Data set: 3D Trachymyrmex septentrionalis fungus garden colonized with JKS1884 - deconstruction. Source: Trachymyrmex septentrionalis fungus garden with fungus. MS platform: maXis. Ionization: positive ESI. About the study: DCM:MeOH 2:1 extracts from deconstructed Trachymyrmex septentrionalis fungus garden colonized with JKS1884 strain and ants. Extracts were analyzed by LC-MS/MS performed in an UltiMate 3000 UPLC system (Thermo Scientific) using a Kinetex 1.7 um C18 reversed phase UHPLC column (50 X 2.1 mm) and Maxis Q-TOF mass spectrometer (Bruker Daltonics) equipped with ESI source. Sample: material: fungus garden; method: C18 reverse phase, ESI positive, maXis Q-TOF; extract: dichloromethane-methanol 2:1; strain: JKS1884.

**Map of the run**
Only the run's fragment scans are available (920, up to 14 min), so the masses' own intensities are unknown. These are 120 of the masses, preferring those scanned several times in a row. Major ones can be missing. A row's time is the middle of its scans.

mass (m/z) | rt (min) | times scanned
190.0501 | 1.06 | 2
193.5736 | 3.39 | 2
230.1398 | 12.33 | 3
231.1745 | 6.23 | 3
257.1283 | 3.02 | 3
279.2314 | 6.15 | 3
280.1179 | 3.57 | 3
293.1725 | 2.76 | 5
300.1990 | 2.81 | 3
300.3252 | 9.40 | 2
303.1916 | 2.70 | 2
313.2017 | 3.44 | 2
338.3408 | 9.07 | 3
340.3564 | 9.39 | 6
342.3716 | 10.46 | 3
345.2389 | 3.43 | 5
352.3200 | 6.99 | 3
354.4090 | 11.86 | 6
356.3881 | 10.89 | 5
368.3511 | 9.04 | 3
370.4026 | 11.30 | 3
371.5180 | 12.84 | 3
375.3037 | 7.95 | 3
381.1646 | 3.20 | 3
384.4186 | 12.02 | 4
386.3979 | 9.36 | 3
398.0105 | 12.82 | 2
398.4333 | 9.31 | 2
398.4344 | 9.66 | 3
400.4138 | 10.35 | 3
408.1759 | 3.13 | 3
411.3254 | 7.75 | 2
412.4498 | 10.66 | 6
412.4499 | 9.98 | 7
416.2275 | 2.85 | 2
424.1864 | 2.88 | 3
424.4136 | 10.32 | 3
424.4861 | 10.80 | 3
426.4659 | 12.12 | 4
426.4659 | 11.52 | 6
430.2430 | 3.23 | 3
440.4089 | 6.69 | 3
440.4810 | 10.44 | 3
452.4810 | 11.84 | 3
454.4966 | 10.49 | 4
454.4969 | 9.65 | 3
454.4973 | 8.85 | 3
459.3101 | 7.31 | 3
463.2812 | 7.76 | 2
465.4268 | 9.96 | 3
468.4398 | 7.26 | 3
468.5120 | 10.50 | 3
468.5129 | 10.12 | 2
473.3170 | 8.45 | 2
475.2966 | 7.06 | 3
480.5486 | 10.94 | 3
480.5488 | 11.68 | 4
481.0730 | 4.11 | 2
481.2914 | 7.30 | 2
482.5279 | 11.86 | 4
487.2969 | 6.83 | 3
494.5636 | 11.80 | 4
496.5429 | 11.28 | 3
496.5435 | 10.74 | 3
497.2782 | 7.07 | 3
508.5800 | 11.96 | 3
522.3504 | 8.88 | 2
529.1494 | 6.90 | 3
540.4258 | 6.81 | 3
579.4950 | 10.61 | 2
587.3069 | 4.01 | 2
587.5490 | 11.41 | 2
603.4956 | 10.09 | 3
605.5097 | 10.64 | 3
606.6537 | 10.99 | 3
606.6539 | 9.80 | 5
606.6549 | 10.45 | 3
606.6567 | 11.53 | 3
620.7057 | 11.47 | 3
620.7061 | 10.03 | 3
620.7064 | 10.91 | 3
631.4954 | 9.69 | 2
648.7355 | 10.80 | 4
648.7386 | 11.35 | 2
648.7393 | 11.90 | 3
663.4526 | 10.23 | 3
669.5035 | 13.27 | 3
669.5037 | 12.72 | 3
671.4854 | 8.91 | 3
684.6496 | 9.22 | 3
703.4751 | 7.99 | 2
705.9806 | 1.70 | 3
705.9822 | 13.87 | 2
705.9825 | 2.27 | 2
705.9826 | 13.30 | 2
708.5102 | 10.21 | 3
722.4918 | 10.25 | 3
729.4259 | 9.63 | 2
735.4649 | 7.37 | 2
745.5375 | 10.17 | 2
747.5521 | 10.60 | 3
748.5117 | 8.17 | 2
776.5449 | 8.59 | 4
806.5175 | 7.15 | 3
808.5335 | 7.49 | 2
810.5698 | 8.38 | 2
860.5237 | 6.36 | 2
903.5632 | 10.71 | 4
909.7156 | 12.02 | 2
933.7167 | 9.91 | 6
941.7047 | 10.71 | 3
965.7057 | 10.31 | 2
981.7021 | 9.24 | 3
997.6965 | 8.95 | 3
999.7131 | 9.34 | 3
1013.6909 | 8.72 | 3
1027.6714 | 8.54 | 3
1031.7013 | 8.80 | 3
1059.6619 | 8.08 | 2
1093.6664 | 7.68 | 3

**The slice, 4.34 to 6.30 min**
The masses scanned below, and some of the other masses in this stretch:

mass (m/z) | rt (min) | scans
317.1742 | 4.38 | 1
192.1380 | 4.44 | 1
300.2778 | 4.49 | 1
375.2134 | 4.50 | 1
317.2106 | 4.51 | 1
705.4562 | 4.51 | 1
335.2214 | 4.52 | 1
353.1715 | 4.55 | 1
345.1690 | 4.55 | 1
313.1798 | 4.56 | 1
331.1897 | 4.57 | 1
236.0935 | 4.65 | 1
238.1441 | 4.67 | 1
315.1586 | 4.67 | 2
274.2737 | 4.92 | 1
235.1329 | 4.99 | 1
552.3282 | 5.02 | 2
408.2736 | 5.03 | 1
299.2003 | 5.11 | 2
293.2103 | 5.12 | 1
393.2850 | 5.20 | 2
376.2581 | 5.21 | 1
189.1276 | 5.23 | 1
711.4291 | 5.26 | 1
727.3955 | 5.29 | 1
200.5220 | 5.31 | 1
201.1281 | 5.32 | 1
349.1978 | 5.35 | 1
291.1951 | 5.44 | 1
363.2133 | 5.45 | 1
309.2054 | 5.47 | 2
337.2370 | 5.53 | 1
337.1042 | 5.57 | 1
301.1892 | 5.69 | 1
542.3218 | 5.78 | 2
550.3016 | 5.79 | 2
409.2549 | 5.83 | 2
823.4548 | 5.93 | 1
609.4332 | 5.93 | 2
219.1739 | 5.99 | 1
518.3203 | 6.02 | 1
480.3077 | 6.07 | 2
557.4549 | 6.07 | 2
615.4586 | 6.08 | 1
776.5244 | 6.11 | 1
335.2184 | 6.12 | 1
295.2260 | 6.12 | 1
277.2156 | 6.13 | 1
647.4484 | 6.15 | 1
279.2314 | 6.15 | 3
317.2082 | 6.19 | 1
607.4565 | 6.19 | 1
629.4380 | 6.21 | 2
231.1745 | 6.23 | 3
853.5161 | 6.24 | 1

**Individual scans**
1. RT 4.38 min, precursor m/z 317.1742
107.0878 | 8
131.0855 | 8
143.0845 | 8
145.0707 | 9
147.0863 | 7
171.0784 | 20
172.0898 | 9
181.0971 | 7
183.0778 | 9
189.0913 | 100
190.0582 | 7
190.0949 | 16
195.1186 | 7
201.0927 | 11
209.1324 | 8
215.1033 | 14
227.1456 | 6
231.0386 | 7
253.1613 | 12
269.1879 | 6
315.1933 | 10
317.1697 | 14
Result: The ion is C19H25O4+. This scan alone may not settle the call. Confidence 0.91.
Assigned peaks: 209.1324 = C16H17+; 189.0913 = C12H13O2+; 131.0855 = C10H11+

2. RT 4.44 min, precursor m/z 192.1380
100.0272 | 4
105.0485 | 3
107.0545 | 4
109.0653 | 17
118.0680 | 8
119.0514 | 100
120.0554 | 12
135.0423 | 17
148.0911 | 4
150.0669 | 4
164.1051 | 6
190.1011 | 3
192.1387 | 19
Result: The ion is C12H18NO+. This scan alone may not settle the call. Much of the strong signal is not assigned to this ion.

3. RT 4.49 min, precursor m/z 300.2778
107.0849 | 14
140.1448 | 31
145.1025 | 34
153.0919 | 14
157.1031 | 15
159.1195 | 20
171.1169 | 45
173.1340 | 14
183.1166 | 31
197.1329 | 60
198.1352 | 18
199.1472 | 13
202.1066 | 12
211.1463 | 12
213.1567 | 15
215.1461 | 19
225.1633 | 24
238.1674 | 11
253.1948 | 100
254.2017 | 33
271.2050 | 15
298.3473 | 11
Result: No confident formula. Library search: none.

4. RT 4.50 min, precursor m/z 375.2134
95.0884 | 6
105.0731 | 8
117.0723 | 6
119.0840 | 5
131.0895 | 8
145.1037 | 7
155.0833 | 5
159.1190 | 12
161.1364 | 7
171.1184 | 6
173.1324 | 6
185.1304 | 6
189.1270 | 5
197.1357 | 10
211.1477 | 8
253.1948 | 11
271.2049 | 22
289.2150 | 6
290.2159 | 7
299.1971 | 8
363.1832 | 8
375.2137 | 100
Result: The ion is C20H32NaO5+.

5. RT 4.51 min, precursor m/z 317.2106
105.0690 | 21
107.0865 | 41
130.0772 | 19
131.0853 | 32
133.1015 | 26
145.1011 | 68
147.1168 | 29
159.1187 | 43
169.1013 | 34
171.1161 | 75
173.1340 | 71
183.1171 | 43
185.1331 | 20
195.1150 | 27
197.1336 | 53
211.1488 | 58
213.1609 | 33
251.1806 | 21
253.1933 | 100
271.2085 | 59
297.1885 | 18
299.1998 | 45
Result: The ion is C20H29O3+.

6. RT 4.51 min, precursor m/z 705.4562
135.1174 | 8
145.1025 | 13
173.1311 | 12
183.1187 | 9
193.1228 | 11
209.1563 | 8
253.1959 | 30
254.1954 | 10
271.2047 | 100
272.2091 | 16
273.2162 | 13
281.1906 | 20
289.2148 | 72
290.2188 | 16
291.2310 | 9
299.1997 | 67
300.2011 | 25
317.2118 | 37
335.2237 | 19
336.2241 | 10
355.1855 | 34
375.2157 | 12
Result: Tentative composition C40H65O10+. Another ion of the same compound would help confirm this. Confidence 0.75.
Assigned peaks: 375.2157 = C22H31O5+; 335.2237 = C20H31O4+; 317.2118 = C20H29O3+; 299.1997 = C20H27O2+; 291.2310 = C19H31O2+; 281.1906 = C20H25O+; 271.2047 = C19H27O+; 253.1959 = C19H25+; 193.1228 = C12H17O2+; 135.1174 = C10H15+

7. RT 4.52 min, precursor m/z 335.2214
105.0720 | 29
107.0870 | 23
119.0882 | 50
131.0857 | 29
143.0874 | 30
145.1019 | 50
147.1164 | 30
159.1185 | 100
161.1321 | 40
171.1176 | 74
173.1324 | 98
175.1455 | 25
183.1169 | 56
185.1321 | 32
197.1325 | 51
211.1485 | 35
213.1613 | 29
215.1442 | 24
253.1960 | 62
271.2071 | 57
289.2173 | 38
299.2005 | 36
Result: C20H31O4+; most likely C20H30O4 as [M+H]+. No structure assigned. Confidence 0.85.
Assigned peaks: 299.2005 = C20H27O2+ loss of 2 H2O; 289.2173 = C19H29O2+ loss of CH2O2; 271.2071 = C19H27O+ loss of CH2O2 + H2O; 253.1960 = C19H25+; 215.1442 = C15H19O+; 185.1321 = C14H17+; 183.1169 = C14H15+; 173.1324 = C13H17+; 171.1176 = C13H15+; 161.1321 = C12H17+; 147.1164 = C11H15+; 145.1019 = C11H13+; 131.0857 = C10H11+

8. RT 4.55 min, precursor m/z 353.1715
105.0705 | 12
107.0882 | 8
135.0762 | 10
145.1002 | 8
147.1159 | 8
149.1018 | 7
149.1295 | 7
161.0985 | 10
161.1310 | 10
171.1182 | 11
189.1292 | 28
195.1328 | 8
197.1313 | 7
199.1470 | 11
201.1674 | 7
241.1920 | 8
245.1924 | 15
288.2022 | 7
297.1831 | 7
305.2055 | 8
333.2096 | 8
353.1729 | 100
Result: Tentative composition C20H26NaO4+.

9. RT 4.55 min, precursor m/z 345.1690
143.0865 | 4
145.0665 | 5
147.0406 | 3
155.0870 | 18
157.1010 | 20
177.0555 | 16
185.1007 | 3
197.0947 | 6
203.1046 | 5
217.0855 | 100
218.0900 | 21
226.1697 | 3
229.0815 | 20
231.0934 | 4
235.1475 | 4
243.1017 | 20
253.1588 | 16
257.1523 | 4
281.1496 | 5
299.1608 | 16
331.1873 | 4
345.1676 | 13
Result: The ion is C20H25O5+. This scan alone may not settle the call. Confidence 0.98.
Assigned peaks: 345.1676 = precursor; 253.1588 = C18H21O+ loss of C2H4O4; 243.1017 = C15H15O3+; 217.0855 = C13H13O3+; 177.0555 = C10H9O3+; 157.1010 = C12H13+; 143.0865 = C11H11+

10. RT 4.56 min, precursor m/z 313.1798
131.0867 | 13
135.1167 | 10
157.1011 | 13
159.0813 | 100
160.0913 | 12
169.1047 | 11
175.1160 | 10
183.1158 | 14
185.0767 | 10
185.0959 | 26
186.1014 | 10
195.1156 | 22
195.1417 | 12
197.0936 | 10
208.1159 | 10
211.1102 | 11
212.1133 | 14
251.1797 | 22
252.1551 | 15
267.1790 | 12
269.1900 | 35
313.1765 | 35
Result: Tentatively trenbolone acetate, CC(=O)OC1CCC2C3CCC4=CC(=O)CCC4=C3C=CC12C (C20H24O3, [M+H]+). Confidence 0.57.
Assigned peaks: 269.1900 = C19H25O+ loss of CO2; 251.1797 = C19H23+ loss of CH2O3; 185.0959 = C13H13O+; 159.0813 = C11H11O+; 157.1011 = C12H13+; 135.1167 = C10H15+; 131.0867 = C10H11+
Ranked candidates for C20H24O3 [M+H]+: 0.57 trenbolone acetate, CC(=O)OC1CCC2C3CCC4=CC(=O)CCC4=C3C=CC12C; 0.43 not listed

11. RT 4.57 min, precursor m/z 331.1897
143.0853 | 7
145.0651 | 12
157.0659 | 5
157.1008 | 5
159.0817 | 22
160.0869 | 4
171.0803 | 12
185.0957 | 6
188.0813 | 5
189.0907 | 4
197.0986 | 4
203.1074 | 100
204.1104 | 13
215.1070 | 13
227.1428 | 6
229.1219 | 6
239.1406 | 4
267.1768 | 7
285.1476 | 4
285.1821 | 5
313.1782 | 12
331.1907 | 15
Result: [M+H]+ of C20H26O4; probably 15-Hydroxy-7-oxodehydroabietic acid, CC(C)(O)c1ccc2c(c1)C(=O)CC1C(C)(C(=O)O)CCCC21C or a near isomer. Confidence 0.72. Likely class: Prenol lipids.
Assigned peaks: 331.1907 = precursor; 229.1219 = C15H17O2+; 227.1428 = C16H19O+; 215.1070 = C14H15O2+; 203.1074 = C13H15O2+; 185.0957 = C13H13O+; 171.0803 = C12H11O+; 159.0817 = C11H11O+; 157.1008 = C12H13+; 157.0659 = C11H9O+; 145.0651 = C10H9O+; 143.0853 = C11H11+
Ranked candidates for C20H26O4 [M+H]+: 0.32 15-Hydroxy-7-oxodehydroabietic acid, CC(C)(O)c1ccc2c(c1)C(=O)CC1C(C)(C(=O)O)CCCC21C; 0.68 not listed

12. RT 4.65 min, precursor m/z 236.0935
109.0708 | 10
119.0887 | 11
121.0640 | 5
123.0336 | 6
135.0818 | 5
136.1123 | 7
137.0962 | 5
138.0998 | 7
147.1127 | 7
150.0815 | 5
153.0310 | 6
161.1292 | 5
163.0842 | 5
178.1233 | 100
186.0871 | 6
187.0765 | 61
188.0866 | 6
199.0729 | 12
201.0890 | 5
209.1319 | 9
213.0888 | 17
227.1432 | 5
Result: No confident formula. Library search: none.

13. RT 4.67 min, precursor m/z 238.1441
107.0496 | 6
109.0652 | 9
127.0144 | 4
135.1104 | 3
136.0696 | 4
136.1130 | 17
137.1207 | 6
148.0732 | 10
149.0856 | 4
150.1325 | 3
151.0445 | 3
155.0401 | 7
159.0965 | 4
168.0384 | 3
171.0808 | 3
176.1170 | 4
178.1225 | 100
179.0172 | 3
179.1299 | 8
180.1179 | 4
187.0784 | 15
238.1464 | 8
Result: C13H20NO3+; most likely C13H19NO3 as [M+H]+. No structure assigned. This scan alone may not settle the call. Confidence 0.83.
Assigned peaks: 238.1464 = precursor; 178.1225 = C11H16NO+ loss of C2H4O2; 136.1130 = C9H14N+; 109.0652 = C7H9O+; 107.0496 = C7H7O+

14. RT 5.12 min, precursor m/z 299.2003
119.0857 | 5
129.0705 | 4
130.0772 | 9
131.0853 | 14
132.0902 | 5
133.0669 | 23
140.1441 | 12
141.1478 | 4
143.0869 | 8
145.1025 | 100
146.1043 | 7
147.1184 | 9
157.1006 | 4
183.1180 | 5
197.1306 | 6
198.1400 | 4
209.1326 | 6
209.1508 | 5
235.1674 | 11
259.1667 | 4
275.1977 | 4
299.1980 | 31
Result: C20H27O2+; most likely C20H26O2 as [M+H]+. No structure assigned.

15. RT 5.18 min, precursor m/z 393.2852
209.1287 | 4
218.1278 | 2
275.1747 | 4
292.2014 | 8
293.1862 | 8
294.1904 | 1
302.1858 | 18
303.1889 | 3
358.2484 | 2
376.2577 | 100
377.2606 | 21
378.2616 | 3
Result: Tentative composition C21H37N4O3+. Another ion of the same compound would help confirm this.

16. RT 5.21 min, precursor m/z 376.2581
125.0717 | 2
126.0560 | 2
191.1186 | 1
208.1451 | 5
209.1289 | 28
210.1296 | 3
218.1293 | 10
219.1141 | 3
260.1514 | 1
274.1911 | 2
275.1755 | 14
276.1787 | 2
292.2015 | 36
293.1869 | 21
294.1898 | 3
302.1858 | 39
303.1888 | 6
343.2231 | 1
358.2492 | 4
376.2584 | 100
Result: Likely CC(C)(C)C(=O)Nc1cc(NC(=O)C(C)(C)C)cc(NC(=O)C(C)(C)C)c1 (C21H33N3O3, [M+H]+). Confidence 0.71. Likely class: Benzene and substituted derivatives.
Assigned peaks: 376.2584 = precursor; 358.2492 = C21H32N3O2+ loss of H2O; 302.1858 = C17H24N3O2+ loss of C4H10O; 293.1869 = C16H25N2O3+ loss of C5H9N; 292.2015 = C16H26N3O2+ (*Nc1cc(NC(=O)C(C)(C)C)cc(NC(=O)C(C)(C)C)c1); 275.1755 = C16H23N2O2+ (*c1cc(NC(=O)C(C)(C)C)cc(NC(=O)C(C)(C)C)c1); 274.1911 = C16H24N3O+; 219.1141 = C12H15N2O2+; 218.1293 = C12H16N3O+; 209.1289 = C11H17N2O2+; 208.1451 = C11H18N3O+; 126.0560 = C6H8NO2+; 125.0717 = C6H9N2O+
Ranked candidates for C21H33N3O3 [M+H]+: 0.71 CC(C)(C)C(=O)Nc1cc(NC(=O)C(C)(C)C)cc(NC(=O)C(C)(C)C)c1; 0.29 not listed

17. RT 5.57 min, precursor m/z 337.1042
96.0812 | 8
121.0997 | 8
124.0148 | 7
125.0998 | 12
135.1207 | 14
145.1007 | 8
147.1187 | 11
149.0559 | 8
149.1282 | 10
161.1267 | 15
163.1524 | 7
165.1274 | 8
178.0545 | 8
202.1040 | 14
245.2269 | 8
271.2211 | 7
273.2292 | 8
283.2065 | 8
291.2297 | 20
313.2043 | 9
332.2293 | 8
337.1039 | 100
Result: Tentative composition C18H18NaO5+.

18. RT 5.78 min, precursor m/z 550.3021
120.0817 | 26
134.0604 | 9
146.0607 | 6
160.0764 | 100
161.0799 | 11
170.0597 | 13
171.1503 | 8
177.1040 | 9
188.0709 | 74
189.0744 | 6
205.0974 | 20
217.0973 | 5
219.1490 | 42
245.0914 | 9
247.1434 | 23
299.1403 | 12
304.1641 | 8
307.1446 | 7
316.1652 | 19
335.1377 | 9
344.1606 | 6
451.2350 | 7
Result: C30H40N5O5+; most likely C30H39N5O5 as [M+H]+. No structure assigned. Confidence 0.81.
Assigned peaks: 451.2350 = C25H31N4O4+ loss of C5H9NO; 344.1606 = C18H22N3O4+; 316.1652 = C17H22N3O3+; 307.1446 = C19H19N2O2+; 299.1403 = C17H19N2O3+; 219.1490 = C13H19N2O+; 217.0973 = C12H13N2O2+; 205.0974 = C11H13N2O2+; 188.0709 = C11H10NO2+; 171.1503 = C9H19N2O+; 170.0597 = C11H8NO+; 160.0764 = C10H10NO+; 146.0607 = C9H8NO+; 134.0604 = C8H8NO+; 120.0817 = C8H10N+

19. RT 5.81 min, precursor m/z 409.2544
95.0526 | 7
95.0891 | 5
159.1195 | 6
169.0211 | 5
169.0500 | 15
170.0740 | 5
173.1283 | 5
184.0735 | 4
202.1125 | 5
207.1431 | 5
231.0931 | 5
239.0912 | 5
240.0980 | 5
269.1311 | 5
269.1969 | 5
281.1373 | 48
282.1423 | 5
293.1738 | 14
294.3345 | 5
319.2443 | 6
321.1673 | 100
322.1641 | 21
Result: Formula candidates: C18H37N2O8+, score 0.08. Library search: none.

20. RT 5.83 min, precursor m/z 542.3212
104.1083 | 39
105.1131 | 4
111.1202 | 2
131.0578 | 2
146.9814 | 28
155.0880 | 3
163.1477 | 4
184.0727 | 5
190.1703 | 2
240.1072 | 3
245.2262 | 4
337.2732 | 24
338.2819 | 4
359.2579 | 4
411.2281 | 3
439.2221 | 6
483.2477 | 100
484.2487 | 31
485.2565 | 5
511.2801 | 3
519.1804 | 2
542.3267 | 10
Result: C26H50NNaO7P+; most likely C26H50NO7P as [M+Na]+. No structure assigned. Confidence 0.97. Likely class: Glycerophospholipids.
Assigned peaks: 542.3267 = precursor; 483.2477 = C23H41NaO7P+ loss of C3H9N; 439.2221 = C21H37NaO6P+; 146.9814 = C2H5NaO4P+

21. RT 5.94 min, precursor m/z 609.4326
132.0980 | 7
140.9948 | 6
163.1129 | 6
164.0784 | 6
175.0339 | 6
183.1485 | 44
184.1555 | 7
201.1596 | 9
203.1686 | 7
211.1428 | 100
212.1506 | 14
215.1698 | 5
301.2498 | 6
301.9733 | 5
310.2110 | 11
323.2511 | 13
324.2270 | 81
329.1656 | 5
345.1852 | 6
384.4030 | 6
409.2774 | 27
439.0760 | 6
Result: C31H57N6O6+; most likely C31H56N6O6 as [M+H]+. No structure assigned. Confidence 0.76.
Assigned peaks: 409.2774 = C16H37N6O6+; 329.1656 = C22H21N2O+; 301.2498 = C16H33N2O3+; 212.1506 = C9H18N5O+; 211.1428 = C9H17N5O+•; 201.1596 = C10H21N2O2+; 184.1555 = C8H18N5+; 163.1129 = C11H15O+
Ranked candidates for C31H56N6O6 [M+H]+: 0.12 CCC(C)C(NC(=O)C1CCCN1)C(=O)NC(CC(C)C)C(=O)NC(C)(C)C(=O)N1CCCC1C(=O)NC(CO)C(C)C; 0.88 not listed

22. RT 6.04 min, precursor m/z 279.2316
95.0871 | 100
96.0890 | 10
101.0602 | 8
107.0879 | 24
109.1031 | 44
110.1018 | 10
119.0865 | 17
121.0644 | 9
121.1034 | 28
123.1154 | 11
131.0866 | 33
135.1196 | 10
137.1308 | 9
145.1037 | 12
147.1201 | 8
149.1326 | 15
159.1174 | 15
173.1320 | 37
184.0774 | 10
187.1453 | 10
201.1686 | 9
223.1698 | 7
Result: The ion is C18H31O2+. This scan alone may not settle the call. Much of the strong signal is not assigned to this ion.

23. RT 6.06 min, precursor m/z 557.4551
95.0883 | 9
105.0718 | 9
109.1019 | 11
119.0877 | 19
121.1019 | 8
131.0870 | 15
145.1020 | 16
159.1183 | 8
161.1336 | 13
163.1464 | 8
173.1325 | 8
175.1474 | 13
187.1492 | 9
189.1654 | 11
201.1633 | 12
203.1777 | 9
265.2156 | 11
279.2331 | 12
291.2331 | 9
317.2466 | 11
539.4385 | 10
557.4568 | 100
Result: The ion is C36H61O4+. This scan alone may not settle the call. Confidence 0.94.
Assigned peaks: 557.4568 = precursor; 317.2466 = C21H33O2+; 291.2331 = C19H31O2+; 279.2331 = C18H31O2+; 265.2156 = C17H29O2+; 201.1633 = C15H21+; 187.1492 = C14H19+; 173.1325 = C13H17+; 161.1336 = C12H17+; 145.1020 = C11H13+; 121.1019 = C9H13+; 109.1019 = C8H13+

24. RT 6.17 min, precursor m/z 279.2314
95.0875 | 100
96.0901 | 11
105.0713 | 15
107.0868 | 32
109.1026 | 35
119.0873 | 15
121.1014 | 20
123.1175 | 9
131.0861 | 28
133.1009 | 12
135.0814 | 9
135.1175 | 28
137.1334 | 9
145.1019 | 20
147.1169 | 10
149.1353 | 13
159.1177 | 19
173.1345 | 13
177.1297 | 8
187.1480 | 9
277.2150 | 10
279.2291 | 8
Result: The ion is C18H31O2+. This scan alone may not settle the call.

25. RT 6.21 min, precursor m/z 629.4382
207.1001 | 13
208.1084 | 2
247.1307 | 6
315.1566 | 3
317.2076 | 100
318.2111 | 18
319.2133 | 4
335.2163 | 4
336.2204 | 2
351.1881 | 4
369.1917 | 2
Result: Tentative composition C36H62NaO7+. Another ion of the same compound would help confirm this. Confidence 0.87.
Assigned peaks: 317.2076 = C18H30NaO3+; 247.1307 = C13H20NaO3+; 207.1001 = C10H16NaO3+

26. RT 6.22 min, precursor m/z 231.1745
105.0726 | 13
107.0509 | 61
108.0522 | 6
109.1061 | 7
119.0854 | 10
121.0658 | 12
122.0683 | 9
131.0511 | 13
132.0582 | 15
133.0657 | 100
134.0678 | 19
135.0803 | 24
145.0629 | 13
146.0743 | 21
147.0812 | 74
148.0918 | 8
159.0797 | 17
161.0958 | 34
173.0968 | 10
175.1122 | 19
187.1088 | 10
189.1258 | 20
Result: Tentative composition C16H23O+. Confidence 0.76.
Assigned peaks: 175.1122 = C12H15O+ loss of C4H8; 173.0968 = C12H13O+ loss of C4H10; 161.0958 = C11H13O+ loss of C5H10; 147.0812 = C10H11O+ loss of C6H12; 135.0803 = C9H11O+ loss of C7H12; 133.0657 = C9H9O+ loss of C7H14; 132.0582 = C9H8O+•; 121.0658 = C8H9O+; 119.0854 = C9H11+

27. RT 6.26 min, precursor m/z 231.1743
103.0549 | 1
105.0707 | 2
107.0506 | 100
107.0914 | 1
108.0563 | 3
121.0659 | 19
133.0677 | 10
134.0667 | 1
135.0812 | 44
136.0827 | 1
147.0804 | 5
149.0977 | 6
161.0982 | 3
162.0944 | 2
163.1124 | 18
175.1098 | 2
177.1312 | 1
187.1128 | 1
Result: Tentative composition C16H23O+.

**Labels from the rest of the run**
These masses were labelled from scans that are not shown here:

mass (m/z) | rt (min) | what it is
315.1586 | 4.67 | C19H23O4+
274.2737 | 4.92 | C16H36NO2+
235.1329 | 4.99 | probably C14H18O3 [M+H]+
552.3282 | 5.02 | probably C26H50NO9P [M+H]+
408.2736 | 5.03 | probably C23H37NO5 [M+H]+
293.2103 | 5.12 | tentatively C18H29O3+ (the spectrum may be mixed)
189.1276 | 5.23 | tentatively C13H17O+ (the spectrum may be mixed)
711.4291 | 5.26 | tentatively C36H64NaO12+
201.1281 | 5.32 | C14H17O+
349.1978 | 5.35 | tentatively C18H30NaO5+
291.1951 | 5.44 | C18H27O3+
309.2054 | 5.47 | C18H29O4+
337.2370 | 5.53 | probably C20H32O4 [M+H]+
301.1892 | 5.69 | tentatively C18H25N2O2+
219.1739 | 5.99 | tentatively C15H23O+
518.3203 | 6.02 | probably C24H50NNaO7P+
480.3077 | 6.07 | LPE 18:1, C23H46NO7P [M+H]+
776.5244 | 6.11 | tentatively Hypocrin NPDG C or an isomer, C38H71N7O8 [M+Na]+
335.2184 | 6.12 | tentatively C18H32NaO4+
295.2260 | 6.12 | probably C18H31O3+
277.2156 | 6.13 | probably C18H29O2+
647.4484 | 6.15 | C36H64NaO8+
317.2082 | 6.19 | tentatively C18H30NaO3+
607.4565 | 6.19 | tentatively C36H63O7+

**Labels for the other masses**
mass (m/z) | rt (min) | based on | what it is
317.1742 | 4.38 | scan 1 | probably C19H25O4+
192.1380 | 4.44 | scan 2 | probably C12H18NO+ (the spectrum may be mixed)
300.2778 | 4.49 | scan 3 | no label
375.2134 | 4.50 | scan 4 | probably C20H32NaO5+
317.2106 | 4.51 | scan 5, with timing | probably [M+H-H2O]+ of the molecule that gives 335.2214 (C20H30O4)
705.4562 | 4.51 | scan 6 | tentatively C40H65O10+
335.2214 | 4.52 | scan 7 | probably C20H30O4 [M+H]+
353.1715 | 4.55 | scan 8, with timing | probably [M+Na]+ of the molecule that gives 331.1897 (likely 15-Hydroxy-7-oxodehydroabietic acid or an isomer)
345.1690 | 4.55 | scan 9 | probably C20H25O5+
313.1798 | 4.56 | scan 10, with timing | tentatively trenbolone acetate, C20H24O3 [M+H]+, though it may just be [M+H-H2O]+ of the molecule that gives 331.1897 (likely 15-Hydroxy-7-oxodehydroabietic acid or an isomer)
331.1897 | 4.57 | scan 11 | likely 15-Hydroxy-7-oxodehydroabietic acid or an isomer, C20H26O4 [M+H]+
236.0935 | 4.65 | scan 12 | no label
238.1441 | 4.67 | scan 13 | probably C13H19NO3 [M+H]+
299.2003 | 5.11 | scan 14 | probably C20H26O2 [M+H]+
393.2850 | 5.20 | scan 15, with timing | probably [M+NH4]+ of the molecule that gives 376.2581 (C21H33N3O3), usually a lab contaminant
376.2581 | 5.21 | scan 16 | likely CC(C)(C)C(=O)Nc1cc(NC(=O)C(C)(C)C)cc(NC(=O)C(C)(C)C)c1, C21H33N3O3 [M+H]+, usually a lab contaminant
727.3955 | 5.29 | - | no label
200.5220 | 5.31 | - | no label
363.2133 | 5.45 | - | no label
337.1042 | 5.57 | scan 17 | tentatively C18H18NaO5+
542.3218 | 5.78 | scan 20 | probably C26H50NO7P [M+Na]+
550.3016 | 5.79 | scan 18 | probably C30H39N5O5 [M+H]+
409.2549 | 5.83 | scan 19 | no label
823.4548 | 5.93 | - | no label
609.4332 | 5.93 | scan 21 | probably C31H56N6O6 [M+H]+
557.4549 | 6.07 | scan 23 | probably C36H61O4+
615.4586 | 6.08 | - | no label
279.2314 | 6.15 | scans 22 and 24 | probably C18H31O2+ (the spectrum may be mixed)
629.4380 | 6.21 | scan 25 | tentatively C36H62NaO7+
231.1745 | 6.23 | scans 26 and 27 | tentatively C16H23O+
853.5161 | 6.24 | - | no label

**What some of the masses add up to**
- At 4.52 min, 2 masses probably come from one molecule, C20H30O4: 335.2214 [M+H]+ and 317.2106 [M+H-H2O]+.
- At 4.57 min, 2 masses probably come from one molecule, likely 15-Hydroxy-7-oxodehydroabietic acid or an isomer (C20H26O4): 331.1897 [M+H]+ and 353.1715 [M+Na]+.
- At 5.21 min, 2 masses probably come from one molecule, likely CC(C)(C)C(=O)Nc1cc(NC(=O)C(C)(C)C)cc(NC(=O)C(C)(C)C)c1 (C21H33N3O3), usually a lab contaminant: 376.2581 [M+H]+ and 393.2850 [M+NH4]+.